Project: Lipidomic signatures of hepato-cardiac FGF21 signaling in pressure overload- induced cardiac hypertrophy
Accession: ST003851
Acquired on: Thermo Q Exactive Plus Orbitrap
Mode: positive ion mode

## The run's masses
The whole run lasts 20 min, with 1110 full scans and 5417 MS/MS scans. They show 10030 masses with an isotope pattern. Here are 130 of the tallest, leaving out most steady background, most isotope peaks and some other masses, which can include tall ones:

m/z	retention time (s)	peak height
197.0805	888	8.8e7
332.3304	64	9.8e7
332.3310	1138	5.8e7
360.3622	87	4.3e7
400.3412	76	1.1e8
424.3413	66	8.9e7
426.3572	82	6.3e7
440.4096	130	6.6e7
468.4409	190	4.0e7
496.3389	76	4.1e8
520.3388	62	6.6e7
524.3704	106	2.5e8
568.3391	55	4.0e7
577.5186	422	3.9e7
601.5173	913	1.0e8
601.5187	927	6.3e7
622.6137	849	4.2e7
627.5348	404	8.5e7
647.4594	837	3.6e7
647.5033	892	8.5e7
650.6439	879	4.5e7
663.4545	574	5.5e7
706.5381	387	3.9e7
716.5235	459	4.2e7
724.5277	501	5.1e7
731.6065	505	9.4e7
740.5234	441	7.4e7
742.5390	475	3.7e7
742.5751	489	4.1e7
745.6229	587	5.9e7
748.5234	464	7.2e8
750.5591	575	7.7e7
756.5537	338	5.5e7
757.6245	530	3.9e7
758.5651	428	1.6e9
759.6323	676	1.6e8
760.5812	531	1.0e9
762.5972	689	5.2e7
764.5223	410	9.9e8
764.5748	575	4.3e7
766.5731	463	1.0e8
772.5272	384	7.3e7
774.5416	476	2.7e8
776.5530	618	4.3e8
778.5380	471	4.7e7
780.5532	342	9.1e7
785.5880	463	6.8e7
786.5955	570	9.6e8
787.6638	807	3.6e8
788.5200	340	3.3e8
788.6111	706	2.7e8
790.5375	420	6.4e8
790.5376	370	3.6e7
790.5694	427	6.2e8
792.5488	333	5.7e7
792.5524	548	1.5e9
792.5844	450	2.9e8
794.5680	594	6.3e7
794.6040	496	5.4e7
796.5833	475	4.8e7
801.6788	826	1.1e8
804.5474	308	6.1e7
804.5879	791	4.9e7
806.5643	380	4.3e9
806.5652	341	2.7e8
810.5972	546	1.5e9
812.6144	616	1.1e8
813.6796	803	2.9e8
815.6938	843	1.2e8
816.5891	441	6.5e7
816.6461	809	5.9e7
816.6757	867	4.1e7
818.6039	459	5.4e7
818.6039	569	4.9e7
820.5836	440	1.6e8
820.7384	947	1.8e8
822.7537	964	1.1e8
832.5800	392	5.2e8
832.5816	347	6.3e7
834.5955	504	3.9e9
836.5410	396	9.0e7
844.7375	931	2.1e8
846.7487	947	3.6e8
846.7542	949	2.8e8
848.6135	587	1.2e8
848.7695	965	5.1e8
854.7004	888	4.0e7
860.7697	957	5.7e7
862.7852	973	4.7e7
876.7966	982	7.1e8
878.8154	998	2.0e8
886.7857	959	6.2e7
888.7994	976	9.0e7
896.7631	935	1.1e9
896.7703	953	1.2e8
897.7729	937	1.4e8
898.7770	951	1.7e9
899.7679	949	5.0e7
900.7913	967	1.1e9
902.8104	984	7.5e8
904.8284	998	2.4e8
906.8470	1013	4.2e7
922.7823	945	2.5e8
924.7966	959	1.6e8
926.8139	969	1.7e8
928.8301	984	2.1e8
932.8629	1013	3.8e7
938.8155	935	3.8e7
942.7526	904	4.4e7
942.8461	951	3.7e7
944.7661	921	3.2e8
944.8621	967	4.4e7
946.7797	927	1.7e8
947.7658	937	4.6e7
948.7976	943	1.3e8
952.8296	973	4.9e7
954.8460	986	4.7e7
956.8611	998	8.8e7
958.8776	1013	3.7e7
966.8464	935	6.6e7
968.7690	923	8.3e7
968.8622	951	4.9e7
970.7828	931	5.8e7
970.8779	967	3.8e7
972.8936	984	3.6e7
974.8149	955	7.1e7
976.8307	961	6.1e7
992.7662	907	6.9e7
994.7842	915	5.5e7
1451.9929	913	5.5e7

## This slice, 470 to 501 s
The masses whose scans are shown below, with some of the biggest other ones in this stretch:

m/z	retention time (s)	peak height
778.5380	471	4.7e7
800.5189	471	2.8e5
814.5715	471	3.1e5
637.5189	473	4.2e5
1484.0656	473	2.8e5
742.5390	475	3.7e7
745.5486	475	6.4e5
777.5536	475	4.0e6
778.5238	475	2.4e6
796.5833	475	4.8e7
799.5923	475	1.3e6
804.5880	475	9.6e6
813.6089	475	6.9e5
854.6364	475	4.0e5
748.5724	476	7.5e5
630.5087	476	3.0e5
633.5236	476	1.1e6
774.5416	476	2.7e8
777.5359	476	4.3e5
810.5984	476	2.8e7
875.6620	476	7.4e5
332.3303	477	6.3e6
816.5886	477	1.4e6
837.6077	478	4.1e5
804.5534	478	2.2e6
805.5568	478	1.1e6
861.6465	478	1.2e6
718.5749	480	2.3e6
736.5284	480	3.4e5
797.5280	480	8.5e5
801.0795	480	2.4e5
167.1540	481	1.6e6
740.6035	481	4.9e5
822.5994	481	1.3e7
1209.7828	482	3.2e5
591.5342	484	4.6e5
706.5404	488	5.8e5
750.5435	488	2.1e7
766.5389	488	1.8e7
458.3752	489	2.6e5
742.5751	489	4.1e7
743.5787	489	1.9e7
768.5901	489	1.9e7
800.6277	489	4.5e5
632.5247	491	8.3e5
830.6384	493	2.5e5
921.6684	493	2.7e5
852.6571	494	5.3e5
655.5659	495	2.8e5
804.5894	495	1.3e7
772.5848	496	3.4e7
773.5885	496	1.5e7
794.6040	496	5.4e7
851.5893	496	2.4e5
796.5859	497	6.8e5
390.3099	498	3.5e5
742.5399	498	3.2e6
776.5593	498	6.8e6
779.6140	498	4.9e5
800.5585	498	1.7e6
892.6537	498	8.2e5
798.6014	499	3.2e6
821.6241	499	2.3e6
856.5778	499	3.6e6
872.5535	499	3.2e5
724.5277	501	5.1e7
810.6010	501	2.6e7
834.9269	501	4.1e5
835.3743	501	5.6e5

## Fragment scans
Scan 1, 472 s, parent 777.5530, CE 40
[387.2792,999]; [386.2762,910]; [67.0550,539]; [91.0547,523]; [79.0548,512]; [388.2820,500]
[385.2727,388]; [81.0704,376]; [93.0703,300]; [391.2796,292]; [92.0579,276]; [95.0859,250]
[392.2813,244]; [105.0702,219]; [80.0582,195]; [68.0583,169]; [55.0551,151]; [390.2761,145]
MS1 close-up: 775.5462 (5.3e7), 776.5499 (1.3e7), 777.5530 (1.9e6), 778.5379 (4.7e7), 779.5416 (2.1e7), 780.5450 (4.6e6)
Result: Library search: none. No confident formula. Small ions: 105.0702 C8H9+, 95.0859 C7H11+, 93.0703 C7H9+, 91.0547 C7H7+, 81.0704 C6H9+, 79.0548 C6H7+, 67.0550 C5H7+, 55.0551 C4H7+. Possible markers: 91.0547 (benzyl or tropylium).

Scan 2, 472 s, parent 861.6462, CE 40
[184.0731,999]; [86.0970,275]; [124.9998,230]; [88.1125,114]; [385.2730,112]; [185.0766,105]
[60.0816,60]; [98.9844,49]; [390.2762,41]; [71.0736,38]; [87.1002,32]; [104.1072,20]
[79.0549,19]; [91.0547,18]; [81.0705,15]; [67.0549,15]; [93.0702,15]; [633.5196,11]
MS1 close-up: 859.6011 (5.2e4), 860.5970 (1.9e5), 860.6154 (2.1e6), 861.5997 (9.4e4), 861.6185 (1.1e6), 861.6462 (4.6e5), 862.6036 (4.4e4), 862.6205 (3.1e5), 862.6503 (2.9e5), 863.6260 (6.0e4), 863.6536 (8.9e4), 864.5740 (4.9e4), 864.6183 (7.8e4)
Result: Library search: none. No confident formula. Small ions: 88.1125 C5H14N+, 86.0970 C5H12N+, 60.0816 C3H10N+. The spectrum may be mixed.

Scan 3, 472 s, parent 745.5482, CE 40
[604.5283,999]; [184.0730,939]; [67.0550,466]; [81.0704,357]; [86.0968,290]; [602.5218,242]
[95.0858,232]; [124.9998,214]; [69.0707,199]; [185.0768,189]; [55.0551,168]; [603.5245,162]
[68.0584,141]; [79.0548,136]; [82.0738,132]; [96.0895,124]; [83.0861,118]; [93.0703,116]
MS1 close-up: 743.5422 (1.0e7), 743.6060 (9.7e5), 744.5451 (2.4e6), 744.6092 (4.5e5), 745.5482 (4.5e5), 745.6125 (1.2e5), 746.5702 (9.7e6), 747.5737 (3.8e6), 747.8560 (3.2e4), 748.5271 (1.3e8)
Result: Tentative composition C40H78N2O8P+. Confidence 0.53.
Annotated peaks: 55.0551 C4H7+; 67.0550 C5H7+; 69.0707 C5H9+; 79.0548 C6H7+; 81.0704 C6H9+; 83.0861 C6H11+; 86.0968 C5H12N+; 93.0703 C7H9+; 95.0858 C7H11+; 124.9998 C2H6O4P+; 184.0730 C5H15NO4P+

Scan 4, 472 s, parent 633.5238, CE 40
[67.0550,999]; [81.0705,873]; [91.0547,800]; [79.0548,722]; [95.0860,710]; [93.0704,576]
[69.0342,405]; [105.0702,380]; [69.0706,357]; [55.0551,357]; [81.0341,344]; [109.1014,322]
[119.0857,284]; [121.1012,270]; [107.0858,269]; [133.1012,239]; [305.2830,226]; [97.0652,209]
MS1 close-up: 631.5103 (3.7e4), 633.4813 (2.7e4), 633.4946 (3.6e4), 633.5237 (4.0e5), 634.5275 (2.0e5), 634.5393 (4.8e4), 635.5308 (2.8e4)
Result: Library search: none. Tentative formulas, best first: C43H69O3+ 0.72. If right, neutral C43H68O3, [M+H]+. Under C43H69O3+: fragment formulas: 305.2830 C21H37O+, 133.1012 C10H13+, 121.1012 C9H13+, 119.0857 C9H11+, 109.1014 C8H13+, 107.0858 C8H11+, 105.0702 C8H9+, 97.0652 C6H9O+, 95.0860 C7H11+, 93.0704 C7H9+, 91.0547 C7H7+, 81.0705 C6H9+, 81.0341 C5H5O+, 79.0548 C6H7+, 69.0706 C5H9+, 69.0342 C4H5O+, 67.0550 C5H7+, 55.0551 C4H7+.

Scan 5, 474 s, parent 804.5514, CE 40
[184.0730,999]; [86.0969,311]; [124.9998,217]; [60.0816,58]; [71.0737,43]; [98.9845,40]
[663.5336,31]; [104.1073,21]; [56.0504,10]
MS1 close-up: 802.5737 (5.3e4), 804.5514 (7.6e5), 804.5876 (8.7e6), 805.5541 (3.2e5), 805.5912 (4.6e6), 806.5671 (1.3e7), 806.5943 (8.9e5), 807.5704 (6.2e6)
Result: Likely formula C46H78NO8P ([M+H]+, ion C46H79NO8P+). Confidence 0.99.
Annotated peaks: 60.0816 C3H10N+; 86.0969 C5H12N+; 124.9998 C2H6O4P+; 184.0730 C5H15NO4P+

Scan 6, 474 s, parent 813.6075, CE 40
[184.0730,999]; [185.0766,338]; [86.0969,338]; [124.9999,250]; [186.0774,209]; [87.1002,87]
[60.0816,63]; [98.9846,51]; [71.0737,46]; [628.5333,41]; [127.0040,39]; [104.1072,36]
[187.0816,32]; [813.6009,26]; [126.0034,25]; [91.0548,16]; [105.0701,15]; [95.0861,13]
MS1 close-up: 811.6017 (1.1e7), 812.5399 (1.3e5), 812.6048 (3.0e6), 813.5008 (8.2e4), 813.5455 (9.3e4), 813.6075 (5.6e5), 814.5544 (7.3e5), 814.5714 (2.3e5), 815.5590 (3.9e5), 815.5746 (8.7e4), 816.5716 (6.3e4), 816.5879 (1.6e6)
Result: Tentative composition C45H86N2O8P+. This ion alone may not settle the call. Confidence 0.80.
Annotated peaks: 60.0816 C3H10N+; 86.0969 C5H12N+; 98.9846 H4O4P+; 124.9999 C2H6O4P+; 184.0730 C5H15NO4P+; 628.5333 C40H70NO4+

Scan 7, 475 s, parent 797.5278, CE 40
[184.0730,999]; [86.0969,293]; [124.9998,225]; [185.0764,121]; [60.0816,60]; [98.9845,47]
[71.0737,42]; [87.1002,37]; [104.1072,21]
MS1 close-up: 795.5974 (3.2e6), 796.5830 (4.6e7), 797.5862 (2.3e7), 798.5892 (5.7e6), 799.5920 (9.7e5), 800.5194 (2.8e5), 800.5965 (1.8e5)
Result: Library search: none. No confident formula. Small ions: 86.0969 C5H12N+, 60.0816 C3H10N+. The spectrum may be mixed.

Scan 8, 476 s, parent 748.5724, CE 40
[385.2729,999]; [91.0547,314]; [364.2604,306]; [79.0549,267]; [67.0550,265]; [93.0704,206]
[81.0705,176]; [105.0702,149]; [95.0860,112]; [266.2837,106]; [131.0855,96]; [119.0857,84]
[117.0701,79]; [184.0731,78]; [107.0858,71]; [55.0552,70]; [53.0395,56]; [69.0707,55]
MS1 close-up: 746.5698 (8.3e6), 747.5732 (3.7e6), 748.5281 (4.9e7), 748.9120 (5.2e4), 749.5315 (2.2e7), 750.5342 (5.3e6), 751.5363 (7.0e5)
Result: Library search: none. Tentative formulas, best first: C44H78NO8+ 0.56. If right, neutral C44H77NO8, [M+H]+. Under C44H78NO8+: assigned product ions: 385.2729 C25H37O3+, 266.2837 C18H36N+, 131.0855 C10H11+, 119.0857 C9H11+, 117.0701 C9H9+, 107.0858 C8H11+, 105.0702 C8H9+, 95.0860 C7H11+, 93.0704 C7H9+, 91.0547 C7H7+, 81.0705 C6H9+, 79.0549 C6H7+, 69.0707 C5H9+, 67.0550 C5H7+, 55.0552 C4H7+, 53.0395 C4H5+. The spectrum may be mixed.

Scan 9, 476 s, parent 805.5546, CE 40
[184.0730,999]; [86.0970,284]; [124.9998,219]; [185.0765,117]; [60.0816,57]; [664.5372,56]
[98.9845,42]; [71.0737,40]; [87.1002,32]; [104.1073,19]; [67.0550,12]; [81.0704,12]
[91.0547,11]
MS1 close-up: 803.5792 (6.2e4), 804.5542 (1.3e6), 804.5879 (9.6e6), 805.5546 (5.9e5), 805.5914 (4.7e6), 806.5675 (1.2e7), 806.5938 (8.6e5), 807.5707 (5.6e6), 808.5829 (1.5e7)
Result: Ion formula C46H79NO8P+; adduct and structure open. The selected precursor is its M+1 isotope peak. Confidence 0.98. The spectrum may be mixed.

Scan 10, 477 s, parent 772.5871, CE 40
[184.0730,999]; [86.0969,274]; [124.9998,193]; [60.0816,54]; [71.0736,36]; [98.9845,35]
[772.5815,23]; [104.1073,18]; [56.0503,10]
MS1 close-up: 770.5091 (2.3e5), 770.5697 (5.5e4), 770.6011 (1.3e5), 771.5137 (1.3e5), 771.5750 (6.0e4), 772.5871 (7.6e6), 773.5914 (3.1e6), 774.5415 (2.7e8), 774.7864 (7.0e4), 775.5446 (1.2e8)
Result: Ion formula C43H83NO8P+; adduct and structure open. Confidence 0.99. Class: Glycerophospholipids.
Annotated peaks: 60.0816 C3H10N+; 86.0969 C5H12N+; 124.9998 C2H6O4P+; 184.0730 C5H15NO4P+; 772.5815 precursor

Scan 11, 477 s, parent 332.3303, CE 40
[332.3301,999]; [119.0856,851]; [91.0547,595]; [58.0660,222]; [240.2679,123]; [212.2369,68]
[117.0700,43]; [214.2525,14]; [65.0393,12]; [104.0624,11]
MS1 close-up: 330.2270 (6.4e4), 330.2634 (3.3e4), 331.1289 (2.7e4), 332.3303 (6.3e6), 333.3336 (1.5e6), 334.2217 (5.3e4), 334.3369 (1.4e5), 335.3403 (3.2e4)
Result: Tentative composition C23H42N+. Confidence 0.79.
Annotated peaks: 58.0660 C3H8N+; 91.0547 C7H7+; 117.0700 C9H9+; 119.0856 C9H11+; 212.2369 C14H30N+; 240.2679 C16H34N+ loss of C7H8; 332.3301 precursor

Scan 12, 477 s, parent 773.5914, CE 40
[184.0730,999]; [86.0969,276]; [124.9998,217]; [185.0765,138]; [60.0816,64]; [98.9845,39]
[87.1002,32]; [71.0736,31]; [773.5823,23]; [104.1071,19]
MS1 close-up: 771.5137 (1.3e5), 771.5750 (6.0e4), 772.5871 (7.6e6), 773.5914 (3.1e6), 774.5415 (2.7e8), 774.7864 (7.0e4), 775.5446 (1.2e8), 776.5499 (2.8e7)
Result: Tentative composition C43H83NO8P+.

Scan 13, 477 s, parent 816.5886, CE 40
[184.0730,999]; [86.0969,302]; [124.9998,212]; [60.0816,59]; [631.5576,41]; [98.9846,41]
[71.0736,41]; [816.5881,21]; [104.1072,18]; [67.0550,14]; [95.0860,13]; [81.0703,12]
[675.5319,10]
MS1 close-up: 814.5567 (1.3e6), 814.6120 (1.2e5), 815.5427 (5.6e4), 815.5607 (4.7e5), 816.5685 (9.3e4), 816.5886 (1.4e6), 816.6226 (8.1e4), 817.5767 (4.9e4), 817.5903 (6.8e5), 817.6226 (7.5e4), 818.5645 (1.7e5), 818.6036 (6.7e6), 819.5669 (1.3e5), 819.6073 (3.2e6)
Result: Lipid: PC O-40:8 (C48H82NO7P, [M+H]+). Sum composition; the individual chains are not resolved.
Annotated peaks: 60.0816 C3H10N+; 86.0969 C5H12N+; 98.9846 H4O4P+; 124.9998 C2H6O4P+; 184.0730 C5H15NO4P+; 816.5881 precursor

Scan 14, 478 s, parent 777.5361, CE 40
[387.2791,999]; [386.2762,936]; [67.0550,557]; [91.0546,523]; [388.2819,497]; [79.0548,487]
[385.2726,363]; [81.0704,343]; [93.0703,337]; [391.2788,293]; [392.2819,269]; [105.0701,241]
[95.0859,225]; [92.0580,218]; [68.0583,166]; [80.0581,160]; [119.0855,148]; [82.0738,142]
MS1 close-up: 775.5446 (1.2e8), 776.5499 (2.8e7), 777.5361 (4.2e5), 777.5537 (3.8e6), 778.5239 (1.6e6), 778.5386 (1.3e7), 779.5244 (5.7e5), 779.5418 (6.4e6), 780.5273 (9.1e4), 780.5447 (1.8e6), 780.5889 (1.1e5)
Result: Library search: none. No confident formula. Small ions: 119.0855 C9H11+, 105.0701 C8H9+, 95.0859 C7H11+, 93.0703 C7H9+, 91.0546 C7H7+, 81.0704 C6H9+, 79.0548 C6H7+, 67.0550 C5H7+. Possible markers: 91.0546 (benzyl or tropylium). The spectrum may be mixed.

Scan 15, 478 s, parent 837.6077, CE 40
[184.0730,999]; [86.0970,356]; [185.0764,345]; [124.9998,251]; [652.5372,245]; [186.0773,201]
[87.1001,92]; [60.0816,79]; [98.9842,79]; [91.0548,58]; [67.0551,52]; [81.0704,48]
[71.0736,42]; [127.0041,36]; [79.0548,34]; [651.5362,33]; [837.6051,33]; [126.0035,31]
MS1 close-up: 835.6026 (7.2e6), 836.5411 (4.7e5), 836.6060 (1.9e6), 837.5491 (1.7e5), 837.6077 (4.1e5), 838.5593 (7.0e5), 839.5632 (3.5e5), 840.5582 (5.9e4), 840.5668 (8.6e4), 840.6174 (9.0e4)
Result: Tentative composition C47H86N2O8P+.
Annotated peaks: 60.0816 C3H10N+; 67.0551 C5H7+; 81.0704 C6H9+; 86.0970 C5H12N+; 91.0548 C7H7+; 98.9842 H4O4P+; 124.9998 C2H6O4P+; 184.0730 C5H15NO4P+; 837.6051 precursor

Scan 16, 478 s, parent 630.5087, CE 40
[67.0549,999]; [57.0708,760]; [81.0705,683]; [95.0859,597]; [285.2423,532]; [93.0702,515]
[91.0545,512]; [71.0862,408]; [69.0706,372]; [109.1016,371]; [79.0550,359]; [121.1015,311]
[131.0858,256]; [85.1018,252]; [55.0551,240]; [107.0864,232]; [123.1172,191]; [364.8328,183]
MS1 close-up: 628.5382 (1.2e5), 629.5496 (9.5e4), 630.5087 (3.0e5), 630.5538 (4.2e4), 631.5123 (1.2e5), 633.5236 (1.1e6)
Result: Tentative composition C39H68NO5+.
Annotated peaks: 55.0551 C4H7+; 57.0708 C4H9+; 67.0549 C5H7+; 69.0706 C5H9+; 71.0862 C5H11+; 79.0550 C6H7+; 81.0705 C6H9+; 85.1018 C6H13+; 91.0545 C7H7+; 93.0702 C7H9+; 95.0859 C7H11+; 107.0864 C8H11+; 109.1016 C8H13+; 121.1015 C9H13+; 123.1172 C9H15+; 131.0858 C10H11+; 285.2423 C17H33O3+

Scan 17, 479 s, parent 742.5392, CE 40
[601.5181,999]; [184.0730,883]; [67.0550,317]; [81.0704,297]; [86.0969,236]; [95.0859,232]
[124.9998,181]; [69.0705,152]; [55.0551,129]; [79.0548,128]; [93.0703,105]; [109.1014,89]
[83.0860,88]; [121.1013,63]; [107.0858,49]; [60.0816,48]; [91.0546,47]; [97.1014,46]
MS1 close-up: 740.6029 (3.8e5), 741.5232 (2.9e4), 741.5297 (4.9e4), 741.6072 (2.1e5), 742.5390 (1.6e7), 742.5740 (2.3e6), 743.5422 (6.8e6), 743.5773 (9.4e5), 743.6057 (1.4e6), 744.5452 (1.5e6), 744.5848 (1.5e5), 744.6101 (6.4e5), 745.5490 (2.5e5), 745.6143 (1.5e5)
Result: Ion formula C41H77NO8P+; adduct and structure open. Confidence 1.00.
Annotated peaks: 55.0551 C4H7+; 60.0816 C3H10N+; 67.0550 C5H7+; 69.0705 C5H9+; 79.0548 C6H7+; 81.0704 C6H9+; 83.0860 C6H11+; 86.0969 C5H12N+; 91.0546 C7H7+; 93.0703 C7H9+; 95.0859 C7H11+; 97.1014 C7H13+; 107.0858 C8H11+; 109.1014 C8H13+; 121.1013 C9H13+; 124.9998 C2H6O4P+; 184.0730 C5H15NO4P+; 601.5181 C39H69O4+

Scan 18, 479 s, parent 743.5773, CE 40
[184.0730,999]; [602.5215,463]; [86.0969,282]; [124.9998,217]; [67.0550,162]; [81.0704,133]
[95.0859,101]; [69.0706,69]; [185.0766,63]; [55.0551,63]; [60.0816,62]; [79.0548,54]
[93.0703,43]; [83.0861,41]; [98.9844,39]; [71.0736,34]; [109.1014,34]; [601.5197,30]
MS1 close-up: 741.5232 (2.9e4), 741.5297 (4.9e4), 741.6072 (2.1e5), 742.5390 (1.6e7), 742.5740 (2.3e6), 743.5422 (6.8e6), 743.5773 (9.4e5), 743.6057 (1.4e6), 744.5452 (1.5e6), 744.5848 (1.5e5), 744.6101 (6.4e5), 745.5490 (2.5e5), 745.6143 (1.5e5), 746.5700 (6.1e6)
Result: Likely the lipid PC O-34:3 (C42H80NO7P, [M+H]+). The selected precursor is its M+1 isotope peak. Confidence 0.82. The spectrum may be mixed.

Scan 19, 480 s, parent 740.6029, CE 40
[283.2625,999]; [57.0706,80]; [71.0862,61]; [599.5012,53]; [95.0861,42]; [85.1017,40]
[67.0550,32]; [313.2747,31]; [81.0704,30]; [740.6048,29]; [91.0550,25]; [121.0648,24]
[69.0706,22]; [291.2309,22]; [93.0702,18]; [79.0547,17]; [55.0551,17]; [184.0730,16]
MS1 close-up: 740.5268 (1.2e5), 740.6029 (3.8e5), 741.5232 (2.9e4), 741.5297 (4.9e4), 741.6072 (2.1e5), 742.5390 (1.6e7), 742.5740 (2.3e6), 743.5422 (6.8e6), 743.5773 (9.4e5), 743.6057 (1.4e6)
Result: Likely CCCCCCCCCCCCCCCC(=O)OCCOCCOCCOCCOCCOCCOc1ccc(CCCCCCCCC)cc1 or a close isomer (C43H78O8, [M+NH4]+). Confidence 0.75.
Annotated peaks: 57.0706 C4H9+; 71.0862 C5H11+; 95.0861 C7H11+; 283.2625 C18H35O2+; 740.6048 precursor

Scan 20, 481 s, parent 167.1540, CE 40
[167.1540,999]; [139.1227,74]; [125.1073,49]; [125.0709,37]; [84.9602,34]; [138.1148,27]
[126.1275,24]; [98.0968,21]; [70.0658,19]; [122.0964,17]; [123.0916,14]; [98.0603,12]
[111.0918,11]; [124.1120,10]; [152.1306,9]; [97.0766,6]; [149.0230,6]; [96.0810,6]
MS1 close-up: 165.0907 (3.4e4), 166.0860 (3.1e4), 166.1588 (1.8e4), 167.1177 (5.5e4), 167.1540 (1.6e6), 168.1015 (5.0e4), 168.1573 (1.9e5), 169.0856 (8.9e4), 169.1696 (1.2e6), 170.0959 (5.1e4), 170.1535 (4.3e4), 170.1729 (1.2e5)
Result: Ion formula C10H19N2+; adduct and structure open. Confidence 0.99.
Annotated peaks: 70.0658 C4H8N+ loss of C6H11N; 96.0810 C6H10N+ loss of C4H9N; 97.0766 C5H9N2+ loss of C5H10; 98.0968 C6H12N+ loss of C4H7N; 111.0918 C6H11N2+ loss of C4H8; 122.0964 C8H12N+ loss of C2H7N; 123.0916 C7H11N2+ loss of C3H8; 124.1120 C8H14N+ loss of C2H5N; 125.1073 C7H13N2+ loss of C3H6; 126.1275 C8H16N+ loss of C2H3N; 139.1227 C8H15N2+ loss of C2H4; 167.1540 precursor

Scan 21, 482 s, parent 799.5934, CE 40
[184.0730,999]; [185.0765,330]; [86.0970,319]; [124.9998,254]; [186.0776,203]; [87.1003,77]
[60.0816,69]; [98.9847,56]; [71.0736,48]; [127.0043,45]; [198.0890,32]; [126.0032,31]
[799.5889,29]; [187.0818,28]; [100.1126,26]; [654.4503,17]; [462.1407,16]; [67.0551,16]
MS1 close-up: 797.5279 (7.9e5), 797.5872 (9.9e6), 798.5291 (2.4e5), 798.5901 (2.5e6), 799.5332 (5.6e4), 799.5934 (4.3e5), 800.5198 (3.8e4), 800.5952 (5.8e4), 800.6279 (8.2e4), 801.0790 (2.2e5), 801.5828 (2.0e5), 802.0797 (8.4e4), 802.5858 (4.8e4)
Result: Ion formula C42H85N2NaO8P+; adduct and structure open. This ion alone may not settle the call. Confidence 0.93.
Annotated peaks: 60.0816 C3H10N+; 86.0970 C5H12N+; 799.5889 precursor

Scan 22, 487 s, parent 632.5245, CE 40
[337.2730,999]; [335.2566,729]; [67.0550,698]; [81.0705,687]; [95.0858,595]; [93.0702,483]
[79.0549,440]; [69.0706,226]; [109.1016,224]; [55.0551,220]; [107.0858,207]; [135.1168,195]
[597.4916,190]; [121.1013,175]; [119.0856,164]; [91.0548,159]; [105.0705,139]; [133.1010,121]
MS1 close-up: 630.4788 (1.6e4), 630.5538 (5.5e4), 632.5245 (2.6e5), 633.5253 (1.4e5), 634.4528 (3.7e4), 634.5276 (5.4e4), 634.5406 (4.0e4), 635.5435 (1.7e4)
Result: Ion formula C39H70NO5+; adduct and structure open. Confidence 1.00. Class: Glycerolipids.
Annotated peaks: 55.0551 C4H7+; 67.0550 C5H7+; 69.0706 C5H9+; 79.0549 C6H7+; 81.0705 C6H9+; 91.0548 C7H7+; 93.0702 C7H9+; 95.0858 C7H11+; 105.0705 C8H9+; 107.0858 C8H11+; 109.1016 C8H13+; 119.0856 C9H11+; 121.1013 C9H13+; 133.1010 C10H13+; 135.1168 C10H15+; 337.2730 C21H37O3+; 597.4916 C39H65O4+ loss of H2O + NH3

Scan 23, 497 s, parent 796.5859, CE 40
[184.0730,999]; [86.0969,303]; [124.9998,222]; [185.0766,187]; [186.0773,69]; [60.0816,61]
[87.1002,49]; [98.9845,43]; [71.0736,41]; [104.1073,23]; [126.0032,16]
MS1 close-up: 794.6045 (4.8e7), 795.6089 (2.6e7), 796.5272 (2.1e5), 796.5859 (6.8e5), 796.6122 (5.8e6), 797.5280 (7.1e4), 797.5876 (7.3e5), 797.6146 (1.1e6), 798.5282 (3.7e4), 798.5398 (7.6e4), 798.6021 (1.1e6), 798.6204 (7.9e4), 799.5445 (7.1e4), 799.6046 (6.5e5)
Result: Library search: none. No confident formula. Small ions: 86.0969 C5H12N+, 60.0816 C3H10N+. The spectrum may be mixed.

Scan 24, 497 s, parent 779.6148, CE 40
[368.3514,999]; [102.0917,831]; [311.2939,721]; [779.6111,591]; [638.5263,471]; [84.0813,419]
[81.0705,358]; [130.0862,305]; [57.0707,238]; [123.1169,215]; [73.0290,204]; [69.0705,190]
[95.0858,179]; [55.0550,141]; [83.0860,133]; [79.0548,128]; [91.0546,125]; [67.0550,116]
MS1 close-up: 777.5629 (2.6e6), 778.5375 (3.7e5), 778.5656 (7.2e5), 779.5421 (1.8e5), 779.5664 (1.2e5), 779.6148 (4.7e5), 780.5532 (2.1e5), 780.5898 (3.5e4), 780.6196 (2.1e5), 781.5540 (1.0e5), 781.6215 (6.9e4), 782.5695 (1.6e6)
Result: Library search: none. No confident formula. Small ions: 123.1169 C9H15+, 95.0858 C7H11+, 91.0546 C7H7+, 84.0813 C5H10N+, 83.0860 C6H11+, 81.0705 C6H9+, 79.0548 C6H7+, 73.0290 C3H5O2+, 69.0705 C5H9+, 67.0550 C5H7+, 57.0707 C4H9+, 55.0550 C4H7+. Possible markers: 84.0813 (lysine or pipecolate immonium).

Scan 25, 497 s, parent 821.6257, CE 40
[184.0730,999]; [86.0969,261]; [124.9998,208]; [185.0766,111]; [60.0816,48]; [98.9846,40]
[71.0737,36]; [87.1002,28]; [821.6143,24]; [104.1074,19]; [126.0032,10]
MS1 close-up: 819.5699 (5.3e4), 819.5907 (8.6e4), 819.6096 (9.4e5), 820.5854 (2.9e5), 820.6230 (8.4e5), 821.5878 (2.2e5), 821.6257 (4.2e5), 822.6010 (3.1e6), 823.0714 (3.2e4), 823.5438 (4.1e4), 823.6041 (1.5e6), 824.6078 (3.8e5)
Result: Likely the lipid PC O-40:6 (C48H86NO7P, [M+H]+). The selected precursor is its M+1 isotope peak. Confidence 0.70.

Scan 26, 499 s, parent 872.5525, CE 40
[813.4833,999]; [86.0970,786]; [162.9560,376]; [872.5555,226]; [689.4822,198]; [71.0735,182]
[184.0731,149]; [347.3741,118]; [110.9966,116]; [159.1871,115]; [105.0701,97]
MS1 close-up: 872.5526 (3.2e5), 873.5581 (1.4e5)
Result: A weak lead: PC 40:6, C48H84NO8P, [M+K]+. This ion alone may not settle the call. Confidence 0.67.
Annotated peaks: 86.0970 C5H12N+; 105.0701 C8H9+; 162.9560 C2H5KO4P+; 813.4833 C45H75KO8P+ loss of C3H9N; 872.5555 precursor

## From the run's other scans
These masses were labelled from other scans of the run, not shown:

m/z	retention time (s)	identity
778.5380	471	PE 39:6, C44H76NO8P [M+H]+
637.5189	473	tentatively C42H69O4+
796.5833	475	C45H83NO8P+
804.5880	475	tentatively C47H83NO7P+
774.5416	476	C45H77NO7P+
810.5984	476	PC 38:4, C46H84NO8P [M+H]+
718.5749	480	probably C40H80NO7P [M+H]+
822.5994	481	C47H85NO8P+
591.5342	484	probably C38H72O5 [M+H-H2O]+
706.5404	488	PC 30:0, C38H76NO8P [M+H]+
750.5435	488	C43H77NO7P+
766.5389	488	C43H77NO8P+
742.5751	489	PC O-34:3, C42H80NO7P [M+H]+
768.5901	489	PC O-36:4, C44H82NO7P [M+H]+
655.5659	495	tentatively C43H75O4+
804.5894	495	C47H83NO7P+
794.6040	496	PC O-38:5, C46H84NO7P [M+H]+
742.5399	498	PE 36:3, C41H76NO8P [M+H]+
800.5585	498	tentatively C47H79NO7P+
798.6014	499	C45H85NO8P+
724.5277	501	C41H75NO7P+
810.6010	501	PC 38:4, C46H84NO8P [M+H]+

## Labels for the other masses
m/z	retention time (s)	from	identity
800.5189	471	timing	probably [M+Na]+ of the molecule that gives 778.5380 (PE 39:6)
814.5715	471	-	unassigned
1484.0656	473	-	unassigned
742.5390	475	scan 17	C41H77NO8P+
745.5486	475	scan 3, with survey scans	probably an isotope peak of 742.5390, and not the ion that its scan alone suggests
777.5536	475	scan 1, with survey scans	probably an isotope peak of 774.5416
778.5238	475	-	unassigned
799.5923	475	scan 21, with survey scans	probably an isotope peak of 796.5833, and not the ion that its scan alone suggests
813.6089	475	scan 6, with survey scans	probably an isotope peak of 810.5984, and not the ion that its scan alone suggests
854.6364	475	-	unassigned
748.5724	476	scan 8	unassigned
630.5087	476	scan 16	tentatively C39H68NO5+
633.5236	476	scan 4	unassigned
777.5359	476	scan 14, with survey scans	probably an isotope peak of 774.5416
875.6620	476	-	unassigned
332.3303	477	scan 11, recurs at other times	tentatively C23H42N+ (perhaps background, or a peak's tail)
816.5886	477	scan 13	PC O-40:8, C48H82NO7P [M+H]+
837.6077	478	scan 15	tentatively C47H86N2O8P+
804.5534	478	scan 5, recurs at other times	probably C46H78NO8P [M+H]+ (perhaps background, or a peak's tail)
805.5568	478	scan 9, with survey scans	probably an isotope peak of 804.5534
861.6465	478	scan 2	unassigned
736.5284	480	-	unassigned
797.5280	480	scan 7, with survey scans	probably an isotope peak of 796.5248
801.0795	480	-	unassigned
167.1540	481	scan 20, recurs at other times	C10H19N2+ (perhaps background, or a peak's tail)
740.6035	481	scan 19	likely CCCCCCCCCCCCCCCC(=O)OCCOCCOCCOCCOCCOCCOc1ccc(CCCCCCCCC)cc1 or an isomer, C43H78O8 [M+NH4]+, usually a lab contaminant
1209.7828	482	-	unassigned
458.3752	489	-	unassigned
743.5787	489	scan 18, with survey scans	probably an isotope peak of 742.5751
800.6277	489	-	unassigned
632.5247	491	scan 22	C39H70NO5+
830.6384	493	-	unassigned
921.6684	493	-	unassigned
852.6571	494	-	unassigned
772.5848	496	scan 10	C43H83NO8P+
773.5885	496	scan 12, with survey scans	probably an isotope peak of 772.5848
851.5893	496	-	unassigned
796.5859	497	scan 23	unassigned
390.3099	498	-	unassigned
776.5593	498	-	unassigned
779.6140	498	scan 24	unassigned
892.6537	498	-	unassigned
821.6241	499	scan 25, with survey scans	probably an isotope peak of 820.6220
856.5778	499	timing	probably [M+Na]+ of the molecule that gives 872.5535 (tentatively PC 40:6)
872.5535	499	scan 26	tentatively PC 40:6, C48H84NO8P [M+K]+
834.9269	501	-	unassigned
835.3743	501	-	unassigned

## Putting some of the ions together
- At 471 s, 2 masses probably come from one molecule, PE 39:6 (C44H76NO8P): 778.5380 [M+H]+ and 800.5189 [M+Na]+.
- At 499 s, 2 masses probably come from one molecule, tentatively PC 40:6 (C48H84NO8P): 872.5535 [M+K]+ and 856.5778 [M+Na]+.